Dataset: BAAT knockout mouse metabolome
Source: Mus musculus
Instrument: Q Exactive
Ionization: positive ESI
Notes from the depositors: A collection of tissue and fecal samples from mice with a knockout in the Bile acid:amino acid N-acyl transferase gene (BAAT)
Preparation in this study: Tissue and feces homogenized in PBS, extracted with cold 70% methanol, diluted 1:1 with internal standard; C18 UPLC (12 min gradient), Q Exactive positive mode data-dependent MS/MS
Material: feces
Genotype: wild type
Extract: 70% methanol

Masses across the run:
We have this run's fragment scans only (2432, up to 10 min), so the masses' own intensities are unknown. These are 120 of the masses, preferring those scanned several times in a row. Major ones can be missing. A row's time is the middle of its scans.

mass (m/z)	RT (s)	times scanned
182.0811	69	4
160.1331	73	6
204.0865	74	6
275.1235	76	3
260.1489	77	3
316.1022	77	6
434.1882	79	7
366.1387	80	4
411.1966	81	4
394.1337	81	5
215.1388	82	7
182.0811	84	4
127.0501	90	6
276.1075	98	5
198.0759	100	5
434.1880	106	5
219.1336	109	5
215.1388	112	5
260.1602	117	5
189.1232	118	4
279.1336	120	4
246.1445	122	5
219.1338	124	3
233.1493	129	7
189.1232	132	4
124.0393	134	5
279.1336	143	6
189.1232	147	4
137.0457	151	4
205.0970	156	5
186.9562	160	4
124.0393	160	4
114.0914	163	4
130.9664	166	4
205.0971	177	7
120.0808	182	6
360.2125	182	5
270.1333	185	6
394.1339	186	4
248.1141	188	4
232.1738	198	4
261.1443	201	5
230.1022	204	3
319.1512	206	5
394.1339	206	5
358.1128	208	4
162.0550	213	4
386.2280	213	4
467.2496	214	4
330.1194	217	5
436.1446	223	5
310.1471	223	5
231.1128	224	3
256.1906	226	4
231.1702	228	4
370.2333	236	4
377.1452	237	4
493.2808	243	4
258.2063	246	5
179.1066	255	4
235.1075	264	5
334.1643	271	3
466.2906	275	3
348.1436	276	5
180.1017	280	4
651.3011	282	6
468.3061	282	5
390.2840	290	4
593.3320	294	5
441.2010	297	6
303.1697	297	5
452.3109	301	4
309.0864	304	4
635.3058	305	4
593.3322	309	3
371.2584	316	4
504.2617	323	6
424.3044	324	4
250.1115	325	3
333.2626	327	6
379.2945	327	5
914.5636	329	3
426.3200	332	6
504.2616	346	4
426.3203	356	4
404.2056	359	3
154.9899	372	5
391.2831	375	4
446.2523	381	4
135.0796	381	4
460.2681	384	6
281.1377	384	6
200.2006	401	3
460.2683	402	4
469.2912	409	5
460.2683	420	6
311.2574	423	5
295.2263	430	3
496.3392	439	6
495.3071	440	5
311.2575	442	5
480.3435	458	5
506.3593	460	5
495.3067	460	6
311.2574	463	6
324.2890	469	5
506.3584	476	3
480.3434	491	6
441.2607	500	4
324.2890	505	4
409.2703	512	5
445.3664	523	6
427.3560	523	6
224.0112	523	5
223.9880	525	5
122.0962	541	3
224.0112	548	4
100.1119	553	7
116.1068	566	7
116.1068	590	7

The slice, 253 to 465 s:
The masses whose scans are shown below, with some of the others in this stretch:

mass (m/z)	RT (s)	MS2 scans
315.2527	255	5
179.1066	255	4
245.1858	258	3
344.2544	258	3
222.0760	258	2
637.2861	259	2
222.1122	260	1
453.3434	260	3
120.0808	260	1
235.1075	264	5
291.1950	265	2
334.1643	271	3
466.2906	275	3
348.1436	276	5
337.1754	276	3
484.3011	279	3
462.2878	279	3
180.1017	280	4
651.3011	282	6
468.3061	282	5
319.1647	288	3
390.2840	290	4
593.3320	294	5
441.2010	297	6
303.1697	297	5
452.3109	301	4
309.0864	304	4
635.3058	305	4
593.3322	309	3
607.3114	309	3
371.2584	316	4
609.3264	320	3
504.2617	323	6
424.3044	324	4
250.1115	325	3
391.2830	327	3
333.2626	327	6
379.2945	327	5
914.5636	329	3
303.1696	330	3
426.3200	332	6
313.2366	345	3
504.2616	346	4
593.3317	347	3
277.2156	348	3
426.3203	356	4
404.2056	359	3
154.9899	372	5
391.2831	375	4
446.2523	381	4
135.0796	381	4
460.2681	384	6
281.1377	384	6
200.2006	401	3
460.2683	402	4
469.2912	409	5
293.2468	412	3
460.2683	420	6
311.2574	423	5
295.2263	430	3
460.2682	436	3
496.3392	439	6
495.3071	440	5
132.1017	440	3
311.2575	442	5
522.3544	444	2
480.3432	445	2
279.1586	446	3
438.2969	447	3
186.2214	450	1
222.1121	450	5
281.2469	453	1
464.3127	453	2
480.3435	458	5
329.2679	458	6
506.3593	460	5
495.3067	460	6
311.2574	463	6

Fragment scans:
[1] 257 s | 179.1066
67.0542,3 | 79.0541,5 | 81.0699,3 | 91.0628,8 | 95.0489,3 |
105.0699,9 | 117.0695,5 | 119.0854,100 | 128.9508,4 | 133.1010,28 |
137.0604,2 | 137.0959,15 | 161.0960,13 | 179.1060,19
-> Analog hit: 3-hydroxy-4,6-nonadienoic acid | CCC=CC=CC(O)CC(=O)O | [M+H-H2O]+ | delta +26.0157 | +C2H2. That gives C11H15O2+. Reads as C2H2 more (two carbons and a double bond). The formula is firmer than the structure.
Peaks:
179.1060 = C11H15O2+ (precursor)
161.0960 = C11H13O+
137.0959 = C9H13O+
137.0604 = C8H9O2+
133.1010 = C10H13+
119.0854 = C9H11+
117.0695 = C9H9+
105.0699 = C8H9+
95.0489 = C6H7O+
81.0699 = C6H9+
79.0541 = C6H7+
67.0542 = C5H7+

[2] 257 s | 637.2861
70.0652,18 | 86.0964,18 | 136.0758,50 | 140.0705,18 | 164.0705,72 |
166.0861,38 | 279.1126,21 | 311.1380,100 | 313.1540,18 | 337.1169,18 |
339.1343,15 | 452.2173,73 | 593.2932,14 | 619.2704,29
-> Ion C33H41N4O9+, likely [M+H]+ of C33H40N4O9; structure open. (p = 0.91). Likely class: Tetrapyrroles and derivatives.
Peaks:
452.2173 = C25H30N3O5+
339.1343 = C19H19N2O4+
337.1169 = C19H17N2O4+
313.1540 = C18H21N2O3+
311.1380 = C18H19N2O3+
279.1126 = C17H15N2O2+
166.0861 = C9H12NO2+
164.0705 = C9H10NO2+
140.0705 = C7H10NO2+
136.0758 = C8H10NO+
86.0964 = C5H12N+
70.0652 = C4H8N+
Structure candidates for C33H40N4O9 [M+H]+, most likely first:
CC1=C(CCC(=O)O)C(=Cc2[nH]c(CC3NC(=O)C(C(O)CO)=C3C)c(C)c2CCC(=O)O)N=C1C=C1NC(=O)C(C)=C1CCO (in silico) (0.06)
Cc1c(C=O)[nH]c(Cc2[nH]c3c(c2C)C(=O)C(C(=O)O)C3c2[nH]c(CC3NC(=O)C(CO)C3C)c(C)c2CCC(=O)O)c1CCO (in silico) (0.05)
other (0.89)

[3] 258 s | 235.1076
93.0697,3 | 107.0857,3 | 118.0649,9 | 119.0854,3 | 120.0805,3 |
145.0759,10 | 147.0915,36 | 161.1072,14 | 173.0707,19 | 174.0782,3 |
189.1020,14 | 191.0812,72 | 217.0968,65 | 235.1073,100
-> The ion is C12H15N2O3+. (p = 1.00). Likely class: Diazanaphthalenes.
Peaks:
235.1073 = C12H15N2O3+ (precursor)
217.0968 = C12H13N2O2+
191.0812 = C10H11N2O2+
189.1020 = C11H13N2O+
173.0707 = C10H9N2O+
161.1072 = C10H13N2+
147.0915 = C9H11N2+
145.0759 = C9H9N2+
120.0805 = C8H10N+
119.0854 = C9H11+
118.0649 = C8H8N+
93.0697 = C7H9+

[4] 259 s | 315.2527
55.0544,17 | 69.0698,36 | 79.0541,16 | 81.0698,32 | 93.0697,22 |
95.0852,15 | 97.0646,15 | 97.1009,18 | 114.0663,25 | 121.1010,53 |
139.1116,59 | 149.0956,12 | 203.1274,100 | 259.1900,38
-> Dibutyl sebacate, C18H34O4, [M+H]+, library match (level 2). SMILES C(C)CCOC(=O)CCCCCCCCC(=O)OCCCC Regioisomers cannot be ruled out by MS2.
Peaks:
259.1900 = C14H27O4+ from *OC(=O)CCCCCCCCC(=O)OCCCC
203.1274 = C10H19O4+
149.0956 = C10H13O+
139.1116 = C9H15O+
121.1010 = C9H13+
97.1009 = C7H13+
97.0646 = C6H9O+
95.0852 = C7H11+
93.0697 = C7H9+
81.0698 = C6H9+
79.0541 = C6H7+
69.0698 = C5H9+
55.0544 = C4H7+

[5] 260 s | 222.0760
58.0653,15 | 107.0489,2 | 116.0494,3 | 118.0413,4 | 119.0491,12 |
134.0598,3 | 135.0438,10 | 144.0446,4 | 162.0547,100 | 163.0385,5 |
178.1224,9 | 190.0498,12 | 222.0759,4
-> Ion formula probably C11H12NO4+. (p = 0.81).
Peaks:
222.0759 = C11H12NO4+ (precursor)
190.0498 = C10H8NO3+
163.0385 = C9H7O3+
162.0547 = C9H8NO2+
135.0438 = C8H7O2+
119.0491 = C8H7O+
58.0653 = C3H8N+
Structure candidates for C11H11NO4 [M+H]+, most likely first:
Methyl 5-hydroxyoxindole-3-acetate, COC(=O)CC1C(=O)Nc2ccc(O)cc21 (0.12)
other (0.88)

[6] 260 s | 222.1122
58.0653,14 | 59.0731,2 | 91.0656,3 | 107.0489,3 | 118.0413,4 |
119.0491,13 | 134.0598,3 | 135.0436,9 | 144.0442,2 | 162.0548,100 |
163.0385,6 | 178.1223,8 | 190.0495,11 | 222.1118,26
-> The ion is C12H16NO3+. (p = 0.98).
Peaks:
222.1118 = C12H16NO3+ (precursor)
178.1223 = C11H16NO+
163.0385 = C9H7O3+
162.0548 = C9H8NO2+
135.0436 = C8H7O2+
119.0491 = C8H7O+
58.0653 = C3H8N+

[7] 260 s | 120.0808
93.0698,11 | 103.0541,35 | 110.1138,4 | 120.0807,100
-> The ion is C8H10N+. (p = 0.99).
Peaks:
120.0807 = C8H10N+ (precursor)
103.0541 = C8H7+
93.0698 = C7H9+

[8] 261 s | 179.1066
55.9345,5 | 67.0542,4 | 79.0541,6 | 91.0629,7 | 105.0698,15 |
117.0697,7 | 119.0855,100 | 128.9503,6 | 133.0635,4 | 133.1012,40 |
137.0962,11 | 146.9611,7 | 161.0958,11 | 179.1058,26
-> The ion is C11H15O2+. (p = 1.00).
Peaks:
179.1058 = C11H15O2+ (precursor)
161.0958 = C11H13O+
137.0962 = C9H13O+
133.1012 = C10H13+
119.0855 = C9H11+
117.0697 = C9H9+
105.0698 = C8H9+
79.0541 = C6H7+
67.0542 = C5H7+

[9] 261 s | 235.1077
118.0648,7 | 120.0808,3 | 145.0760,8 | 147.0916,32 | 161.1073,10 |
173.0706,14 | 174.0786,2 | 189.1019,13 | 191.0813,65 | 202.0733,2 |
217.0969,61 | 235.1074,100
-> The ion is C12H15N2O3+. (p = 1.00).
Peaks:
235.1074 = C12H15N2O3+ (precursor)
217.0969 = C12H13N2O2+
191.0813 = C10H11N2O2+
189.1019 = C11H13N2O+
173.0706 = C10H9N2O+
161.1073 = C10H13N2+
147.0916 = C9H11N2+
145.0760 = C9H9N2+
118.0648 = C8H8N+

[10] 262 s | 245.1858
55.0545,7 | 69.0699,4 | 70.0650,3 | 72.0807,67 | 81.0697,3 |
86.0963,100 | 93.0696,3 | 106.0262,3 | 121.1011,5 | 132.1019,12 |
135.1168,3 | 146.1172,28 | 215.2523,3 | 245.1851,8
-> Ion C12H25N2O3+, likely [M+H]+ of C12H24N2O3; structure open. (p = 0.98).
Peaks:
245.1851 = C12H25N2O3+ (precursor)
146.1172 = C7H16NO2+
132.1019 = C6H14NO2+
121.1011 = C9H13+
86.0963 = C5H12N+
72.0807 = C4H10N+
69.0699 = C5H9+
55.0545 = C4H7+

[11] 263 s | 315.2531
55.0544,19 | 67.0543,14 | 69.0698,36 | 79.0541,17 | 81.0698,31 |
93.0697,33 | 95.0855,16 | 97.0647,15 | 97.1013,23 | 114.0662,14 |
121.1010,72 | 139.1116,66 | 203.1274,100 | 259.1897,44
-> Putatively Dibutyl sebacate (C18H34O4, [M+H]+): C(C)CCOC(=O)CCCCCCCCC(=O)OCCCC.
Peaks:
259.1897 = C14H27O4+ from *OC(=O)CCCCCCCCC(=O)OCCCC
203.1274 = C10H19O4+
139.1116 = C9H15O+
121.1010 = C9H13+
97.1013 = C7H13+
97.0647 = C6H9O+
95.0855 = C7H11+
93.0697 = C7H9+
81.0698 = C6H9+
79.0541 = C6H7+
69.0698 = C5H9+
67.0543 = C5H7+
55.0544 = C4H7+

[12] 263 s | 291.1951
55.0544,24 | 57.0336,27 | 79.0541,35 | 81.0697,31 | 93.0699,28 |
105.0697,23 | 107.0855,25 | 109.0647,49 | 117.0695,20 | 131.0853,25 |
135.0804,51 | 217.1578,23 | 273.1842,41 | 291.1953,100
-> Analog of Nandrolone (CC12CCC3C4CCC(=O)C=C4CCC3C1CCC2O); mass difference +15.9949, +O. So [M+H]+ of C18H26O3. Treat the relationship as a lead only.
Peaks:
291.1953 = C18H27O3+ (precursor)
135.0804 = C9H11O+
131.0853 = C10H11+
117.0695 = C9H9+
109.0647 = C7H9O+
107.0855 = C8H11+
105.0697 = C8H9+
93.0699 = C7H9+
81.0697 = C6H9+
79.0541 = C6H7+
57.0336 = C3H5O+
55.0544 = C4H7+

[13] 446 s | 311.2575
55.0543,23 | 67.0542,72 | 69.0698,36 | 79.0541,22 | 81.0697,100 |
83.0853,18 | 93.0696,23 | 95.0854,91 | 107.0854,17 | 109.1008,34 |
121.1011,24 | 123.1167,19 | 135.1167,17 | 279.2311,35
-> The ion is C19H35O3+. (p = 1.00).
Peaks:
279.2311 = C18H31O2+
135.1167 = C10H15+
123.1167 = C9H15+
121.1011 = C9H13+
109.1008 = C8H13+
107.0854 = C8H11+
95.0854 = C7H11+
93.0696 = C7H9+
83.0853 = C6H11+
81.0697 = C6H9+
79.0541 = C6H7+
69.0698 = C5H9+
67.0542 = C5H7+
55.0543 = C4H7+

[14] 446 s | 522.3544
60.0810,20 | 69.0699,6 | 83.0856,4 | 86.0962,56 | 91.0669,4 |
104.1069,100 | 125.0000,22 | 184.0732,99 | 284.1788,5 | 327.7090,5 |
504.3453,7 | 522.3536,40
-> Level 3: LPC 18:1 | C26H52NO7P | [M+H]+.
Peaks:
522.3536 = C26H53NO7P+ (precursor)
504.3453 = C26H51NO6P+
184.0732 = C5H15NO4P+
125.0000 = C2H6O4P+
104.1069 = C5H14NO+
86.0962 = C5H12N+
69.0699 = C5H9+
60.0810 = C3H10N+

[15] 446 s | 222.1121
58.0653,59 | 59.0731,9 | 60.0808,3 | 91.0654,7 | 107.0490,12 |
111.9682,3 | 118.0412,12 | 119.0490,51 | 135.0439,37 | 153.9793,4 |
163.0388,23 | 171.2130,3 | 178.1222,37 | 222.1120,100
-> The ion is C12H16NO3+. (p = 1.00).
Peaks:
222.1120 = C12H16NO3+ (precursor)
178.1222 = C11H16NO+
163.0388 = C9H7O3+
135.0439 = C8H7O2+
119.0490 = C8H7O+
118.0412 = C8H6O+•
107.0490 = C7H7O+
60.0808 = C3H10N+
58.0653 = C3H8N+

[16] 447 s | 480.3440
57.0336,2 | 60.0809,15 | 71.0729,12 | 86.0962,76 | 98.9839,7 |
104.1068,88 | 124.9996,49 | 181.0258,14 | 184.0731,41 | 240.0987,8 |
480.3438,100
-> The ion is C24H51NO6P+. (p = 1.00). Likely class: Glycerophospholipids.
Peaks:
480.3438 = C24H51NO6P+ (precursor)
240.0987 = C8H19NO5P+
184.0731 = C5H15NO4P+
181.0258 = C5H10O5P+
124.9996 = C2H6O4P+
104.1068 = C5H14NO+
98.9839 = H4O4P+
86.0962 = C5H12N+
60.0809 = C3H10N+

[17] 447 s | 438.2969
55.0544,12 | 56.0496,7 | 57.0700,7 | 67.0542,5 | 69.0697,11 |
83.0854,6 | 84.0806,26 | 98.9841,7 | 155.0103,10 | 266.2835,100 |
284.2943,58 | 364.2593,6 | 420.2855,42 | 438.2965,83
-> [M+H]+ of C21H44NO6P. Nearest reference: LPE O-16:1; the fit is partial.
Peaks:
438.2965 = C21H45NO6P+ (precursor)
420.2855 = C21H43NO5P+
364.2593 = C18H39NO4P+
284.2943 = C18H38NO+
266.2835 = C18H36N+
155.0103 = C3H8O5P+
98.9841 = H4O4P+
84.0806 = C5H10N+
83.0854 = C6H11+

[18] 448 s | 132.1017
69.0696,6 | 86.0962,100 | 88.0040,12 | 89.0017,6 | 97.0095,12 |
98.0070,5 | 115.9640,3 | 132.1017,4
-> Ion C6H14NO2+, likely [M+H]+ of C6H13NO2; structure open. (p = 1.00).
Peaks:
132.1017 = C6H14NO2+ (precursor)
86.0962 = C5H12N+
69.0696 = C5H9+
Structure candidates for C6H13NO2 [M+H]+, most likely first:
Leucine, CC(C)CC(N)C(=O)O (0.13)
Isoleucine, CCC(C)C(N)C(=O)O (0.06)
Norleucine, CCCCC(N)C(=O)O (0.04)
other (0.77)

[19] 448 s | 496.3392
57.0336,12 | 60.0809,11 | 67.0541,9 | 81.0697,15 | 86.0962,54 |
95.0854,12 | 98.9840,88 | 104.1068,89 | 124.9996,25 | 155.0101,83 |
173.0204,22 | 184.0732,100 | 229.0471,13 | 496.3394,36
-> lysophosphatidylcholine; LPC 16:0; C24H50NO7P; [M+H]+. Branching and the place of the chain on the backbone are not determined.
Peaks:
496.3394 = C24H51NO7P+ (precursor)
229.0471 = C6H14O7P+
184.0732 = C5H15NO4P+
173.0204 = C3H10O6P+
155.0101 = C3H8O5P+
124.9996 = C2H6O4P+
104.1068 = C5H14NO+
98.9840 = H4O4P+
95.0854 = C7H11+
86.0962 = C5H12N+
81.0697 = C6H9+
67.0541 = C5H7+
60.0809 = C3H10N+
57.0336 = C3H5O+

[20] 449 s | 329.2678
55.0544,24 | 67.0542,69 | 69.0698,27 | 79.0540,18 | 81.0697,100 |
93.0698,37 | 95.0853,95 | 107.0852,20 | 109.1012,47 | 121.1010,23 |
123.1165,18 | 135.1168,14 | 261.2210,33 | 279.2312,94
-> Ion C19H37O4+, likely [M+H]+ of C19H36O4; structure open. (p = 0.87).
Peaks:
279.2312 = C18H31O2+
261.2210 = C18H29O+
135.1168 = C10H15+
123.1165 = C9H15+
121.1010 = C9H13+
109.1012 = C8H13+
107.0852 = C8H11+
95.0853 = C7H11+
93.0698 = C7H9+
81.0697 = C6H9+
79.0540 = C6H7+
69.0698 = C5H9+
67.0542 = C5H7+
55.0544 = C4H7+

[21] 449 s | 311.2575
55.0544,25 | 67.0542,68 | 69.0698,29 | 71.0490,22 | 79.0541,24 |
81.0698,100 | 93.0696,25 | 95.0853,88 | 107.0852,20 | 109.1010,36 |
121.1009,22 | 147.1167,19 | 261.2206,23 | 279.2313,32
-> The ion is C19H35O3+. (p = 1.00). Likely class: Fatty Acyls.
Peaks:
279.2313 = C18H31O2+
261.2206 = C18H29O+
147.1167 = C11H15+
121.1009 = C9H13+
109.1010 = C8H13+
107.0852 = C8H11+
95.0853 = C7H11+
93.0696 = C7H9+
81.0698 = C6H9+
79.0541 = C6H7+
71.0490 = C4H7O+
69.0698 = C5H9+
67.0542 = C5H7+
55.0544 = C4H7+

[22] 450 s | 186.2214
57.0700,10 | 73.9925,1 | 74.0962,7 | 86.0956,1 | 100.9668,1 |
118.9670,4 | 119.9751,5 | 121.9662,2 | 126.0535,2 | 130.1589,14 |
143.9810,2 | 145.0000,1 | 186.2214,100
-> The ion is C12H28N+. (p = 1.00).
Peaks:
186.2214 = C12H28N+ (precursor)
130.1589 = C8H20N+
86.0956 = C5H12N+
74.0962 = C4H12N+
57.0700 = C4H9+

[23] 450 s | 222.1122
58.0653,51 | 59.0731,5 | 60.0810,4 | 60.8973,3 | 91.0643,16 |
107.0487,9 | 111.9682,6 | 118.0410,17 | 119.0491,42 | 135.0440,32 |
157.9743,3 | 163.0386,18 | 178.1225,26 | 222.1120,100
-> The ion is C12H16NO3+. (p = 1.00).
Peaks:
222.1120 = C12H16NO3+ (precursor)
178.1225 = C11H16NO+
163.0386 = C9H7O3+
135.0440 = C8H7O2+
119.0491 = C8H7O+
118.0410 = C8H6O+•
107.0487 = C7H7O+
60.0810 = C3H10N+
58.0653 = C3H8N+

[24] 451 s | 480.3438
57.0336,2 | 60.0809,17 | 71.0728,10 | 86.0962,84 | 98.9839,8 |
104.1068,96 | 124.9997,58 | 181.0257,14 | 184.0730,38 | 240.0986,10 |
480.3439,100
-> The ion is C24H51NO6P+. (p = 1.00). Likely class: Glycerophospholipids.
Peaks:
480.3439 = C24H51NO6P+ (precursor)
240.0986 = C8H19NO5P+
184.0730 = C5H15NO4P+
181.0257 = C5H10O5P+
124.9997 = C2H6O4P+
104.1068 = C5H14NO+
98.9839 = H4O4P+
86.0962 = C5H12N+
60.0809 = C3H10N+

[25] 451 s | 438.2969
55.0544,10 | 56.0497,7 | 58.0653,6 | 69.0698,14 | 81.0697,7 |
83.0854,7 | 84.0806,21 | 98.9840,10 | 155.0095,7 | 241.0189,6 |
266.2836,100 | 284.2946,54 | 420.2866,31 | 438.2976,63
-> Tentative: LPE O-16:1 (C21H44NO6P, [M+H]+). The chain is known only by its carbons and double bonds.
Peaks:
438.2976 = C21H45NO6P+ (precursor)
420.2866 = C21H43NO5P+
284.2946 = C18H38NO+
266.2836 = C18H36N+
155.0095 = C3H8O5P+
98.9840 = H4O4P+
84.0806 = C5H10N+
83.0854 = C6H11+
81.0697 = C6H9+

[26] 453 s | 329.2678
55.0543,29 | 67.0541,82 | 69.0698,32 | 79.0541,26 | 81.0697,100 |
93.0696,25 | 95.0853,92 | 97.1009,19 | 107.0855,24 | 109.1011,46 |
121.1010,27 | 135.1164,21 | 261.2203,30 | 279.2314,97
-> Ion C19H37O4+, likely [M+H]+ of C19H36O4; structure open. (p = 0.87).
Peaks:
279.2314 = C18H31O2+
261.2203 = C18H29O+
135.1164 = C10H15+
121.1010 = C9H13+
109.1011 = C8H13+
107.0855 = C8H11+
97.1009 = C7H13+
95.0853 = C7H11+
93.0696 = C7H9+
81.0697 = C6H9+
79.0541 = C6H7+
69.0698 = C5H9+
67.0541 = C5H7+
55.0543 = C4H7+

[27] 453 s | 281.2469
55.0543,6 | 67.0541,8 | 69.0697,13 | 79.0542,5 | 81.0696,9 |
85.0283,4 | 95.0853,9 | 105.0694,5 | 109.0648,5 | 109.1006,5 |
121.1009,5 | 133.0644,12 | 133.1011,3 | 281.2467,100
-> The ion is C18H33O2+. (p = 1.00).
Peaks:
281.2467 = C18H33O2+ (precursor)
133.1011 = C10H13+
121.1009 = C9H13+
109.1006 = C8H13+
109.0648 = C7H9O+
105.0694 = C8H9+
95.0853 = C7H11+
85.0283 = C4H5O2+
81.0696 = C6H9+
79.0542 = C6H7+
69.0697 = C5H9+
67.0541 = C5H7+
55.0543 = C4H7+
Structure candidates for C18H32O2 [M+H]+, most likely first:
2-tridecyl-2,3-dihydropyran-6-one, CCCCCCCCCCCCCC1CC=CC(=O)O1 (0.06)
2-tetradecyl-2H-furan-5-one, CCCCCCCCCCCCCCC1C=CC(=O)O1 (0.05)
other (0.89)

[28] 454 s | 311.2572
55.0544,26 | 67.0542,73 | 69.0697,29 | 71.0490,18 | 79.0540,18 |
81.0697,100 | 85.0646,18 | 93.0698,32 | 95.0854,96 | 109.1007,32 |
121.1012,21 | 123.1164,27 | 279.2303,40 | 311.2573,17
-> The ion is C19H35O3+. (p = 1.00).
Peaks:
311.2573 = C19H35O3+ (precursor)
279.2303 = C18H31O2+
123.1164 = C9H15+
121.1012 = C9H13+
109.1007 = C8H13+
95.0854 = C7H11+
93.0698 = C7H9+
85.0646 = C5H9O+
81.0697 = C6H9+
79.0540 = C6H7+
71.0490 = C4H7O+
69.0697 = C5H9+
67.0542 = C5H7+
55.0544 = C4H7+

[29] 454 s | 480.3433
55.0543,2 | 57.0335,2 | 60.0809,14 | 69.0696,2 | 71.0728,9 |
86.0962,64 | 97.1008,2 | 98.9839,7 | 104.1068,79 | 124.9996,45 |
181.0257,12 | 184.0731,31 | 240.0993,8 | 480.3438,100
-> The ion is C24H51NO6P+. (p = 1.00). Likely class: Glycerophospholipids.
Peaks:
480.3438 = C24H51NO6P+ (precursor)
240.0993 = C8H19NO5P+
184.0731 = C5H15NO4P+
181.0257 = C5H10O5P+
124.9996 = C2H6O4P+
104.1068 = C5H14NO+
98.9839 = H4O4P+
86.0962 = C5H12N+
60.0809 = C3H10N+

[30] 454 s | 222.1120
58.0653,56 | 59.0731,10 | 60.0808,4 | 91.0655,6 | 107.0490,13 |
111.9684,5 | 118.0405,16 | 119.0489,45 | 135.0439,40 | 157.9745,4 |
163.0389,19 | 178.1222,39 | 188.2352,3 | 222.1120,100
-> The ion is C12H16NO3+. (p = 1.00).
Peaks:
222.1120 = C12H16NO3+ (precursor)
178.1222 = C11H16NO+
163.0389 = C9H7O3+
135.0439 = C8H7O2+
119.0489 = C8H7O+
118.0405 = C8H6O+•
107.0490 = C7H7O+
60.0808 = C3H10N+
58.0653 = C3H8N+

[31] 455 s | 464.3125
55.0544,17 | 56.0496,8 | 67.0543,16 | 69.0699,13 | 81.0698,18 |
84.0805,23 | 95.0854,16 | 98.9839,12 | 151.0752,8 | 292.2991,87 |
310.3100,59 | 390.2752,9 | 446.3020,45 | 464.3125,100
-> Ion C23H47NO6P+, likely [M+H]+ of C23H46NO6P; structure open. (p = 0.95). Likely class: Glycerophospholipids.
Peaks:
464.3125 = C23H47NO6P+ (precursor)
446.3020 = C23H45NO5P+
390.2752 = C20H41NO4P+
310.3100 = C20H40NO+
292.2991 = C20H38N+
151.0752 = C9H11O2+
98.9839 = H4O4P+
95.0854 = C7H11+
84.0805 = C5H10N+
81.0698 = C6H9+
69.0699 = C5H9+
67.0543 = C5H7+
56.0496 = C3H6N+
55.0544 = C4H7+
Structure candidates for C23H46NO6P [M+H]+, most likely first:
CCCCCC=CCC=CCCCCCCCCNCCOP(=O)(O)OCC(O)CO (in silico) (0.13)
other (0.87)

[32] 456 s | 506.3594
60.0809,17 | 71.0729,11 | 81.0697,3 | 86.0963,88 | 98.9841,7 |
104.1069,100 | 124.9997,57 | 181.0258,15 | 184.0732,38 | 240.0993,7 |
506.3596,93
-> Ion C26H53NO6P+, likely [M+H]+ of C26H52NO6P; structure open. (p = 0.94).
Peaks:
506.3596 = C26H53NO6P+ (precursor)
240.0993 = C8H19NO5P+
184.0732 = C5H15NO4P+
181.0258 = C5H10O5P+
124.9997 = C2H6O4P+
104.1069 = C5H14NO+
98.9841 = H4O4P+
86.0963 = C5H12N+
60.0809 = C3H10N+

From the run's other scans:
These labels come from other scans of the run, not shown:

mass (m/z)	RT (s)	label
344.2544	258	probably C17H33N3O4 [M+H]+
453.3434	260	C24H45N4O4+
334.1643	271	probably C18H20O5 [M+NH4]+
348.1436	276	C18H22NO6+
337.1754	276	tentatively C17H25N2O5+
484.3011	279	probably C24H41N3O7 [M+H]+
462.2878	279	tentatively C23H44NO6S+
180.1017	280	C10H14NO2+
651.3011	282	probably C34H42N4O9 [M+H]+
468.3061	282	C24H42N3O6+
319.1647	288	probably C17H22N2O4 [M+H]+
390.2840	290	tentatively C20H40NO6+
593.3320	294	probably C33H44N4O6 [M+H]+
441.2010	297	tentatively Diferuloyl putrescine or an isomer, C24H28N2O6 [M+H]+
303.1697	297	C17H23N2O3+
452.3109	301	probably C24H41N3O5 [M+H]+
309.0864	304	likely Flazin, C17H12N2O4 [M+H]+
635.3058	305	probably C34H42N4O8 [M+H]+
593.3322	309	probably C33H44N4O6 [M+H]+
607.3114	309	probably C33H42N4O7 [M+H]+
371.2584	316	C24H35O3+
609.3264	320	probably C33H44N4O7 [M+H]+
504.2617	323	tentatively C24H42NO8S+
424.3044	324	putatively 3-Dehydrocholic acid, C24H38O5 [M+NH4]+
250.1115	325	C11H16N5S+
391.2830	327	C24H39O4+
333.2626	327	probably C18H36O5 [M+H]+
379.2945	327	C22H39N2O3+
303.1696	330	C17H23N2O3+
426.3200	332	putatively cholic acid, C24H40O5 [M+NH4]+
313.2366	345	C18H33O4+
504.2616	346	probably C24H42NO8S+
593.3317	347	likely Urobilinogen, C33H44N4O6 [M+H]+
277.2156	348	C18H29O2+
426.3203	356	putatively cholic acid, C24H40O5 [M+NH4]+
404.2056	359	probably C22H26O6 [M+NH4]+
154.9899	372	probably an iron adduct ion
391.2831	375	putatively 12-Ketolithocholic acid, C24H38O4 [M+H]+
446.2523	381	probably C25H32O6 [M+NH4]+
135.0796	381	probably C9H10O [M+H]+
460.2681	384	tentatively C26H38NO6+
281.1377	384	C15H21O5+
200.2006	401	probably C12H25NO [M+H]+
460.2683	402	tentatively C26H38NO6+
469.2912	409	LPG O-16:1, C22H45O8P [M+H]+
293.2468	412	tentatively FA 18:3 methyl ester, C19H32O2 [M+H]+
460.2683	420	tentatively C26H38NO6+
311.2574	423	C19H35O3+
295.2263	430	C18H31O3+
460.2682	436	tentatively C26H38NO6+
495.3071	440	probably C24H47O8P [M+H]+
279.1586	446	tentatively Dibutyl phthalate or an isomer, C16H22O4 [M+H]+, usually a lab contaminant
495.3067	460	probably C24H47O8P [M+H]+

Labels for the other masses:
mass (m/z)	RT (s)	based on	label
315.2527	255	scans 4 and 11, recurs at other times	putatively Dibutyl sebacate, C18H34O4 [M+H]+, usually a lab contaminant (perhaps background, or a peak's tail)
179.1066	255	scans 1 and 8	C11H15O2+
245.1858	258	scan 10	probably C12H24N2O3 [M+H]+
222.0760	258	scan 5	tentatively C11H12NO4+
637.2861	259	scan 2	probably C33H40N4O9 [M+H]+
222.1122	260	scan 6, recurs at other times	C12H16NO3+ (perhaps background, or a peak's tail)
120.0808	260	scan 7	C8H10N+
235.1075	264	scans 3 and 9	C12H15N2O3+
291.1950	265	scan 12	probably C18H26O3 [M+H]+
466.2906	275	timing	probably [M+H-H2O]+ of the molecule that gives 484.3011 (C24H41N3O7)
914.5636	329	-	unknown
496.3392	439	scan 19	LPC 16:0, C24H50NO7P [M+H]+
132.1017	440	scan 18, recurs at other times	probably C6H13NO2 [M+H]+ (perhaps background, or a peak's tail)
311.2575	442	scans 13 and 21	C19H35O3+
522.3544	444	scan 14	LPC 18:1, C26H52NO7P [M+H]+
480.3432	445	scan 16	C24H51NO6P+
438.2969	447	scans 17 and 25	tentatively LPE O-16:1 or an isomer, C21H44NO6P [M+H]+
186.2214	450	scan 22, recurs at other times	C12H28N+ (perhaps background, or a peak's tail)
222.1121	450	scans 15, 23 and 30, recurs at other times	C12H16NO3+ (perhaps background, or a peak's tail)
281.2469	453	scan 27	C18H33O2+
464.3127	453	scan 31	probably C23H46NO6P [M+H]+
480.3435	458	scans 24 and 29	C24H51NO6P+
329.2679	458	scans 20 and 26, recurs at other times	probably C19H36O4 [M+H]+ (perhaps background, or a peak's tail)
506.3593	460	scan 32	probably C26H52NO6P [M+H]+
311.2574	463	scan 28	C19H35O3+

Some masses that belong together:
- At 279 s, 2 masses probably come from one molecule, C24H41N3O7: 484.3011 [M+H]+ and 466.2906 [M+H-H2O]+.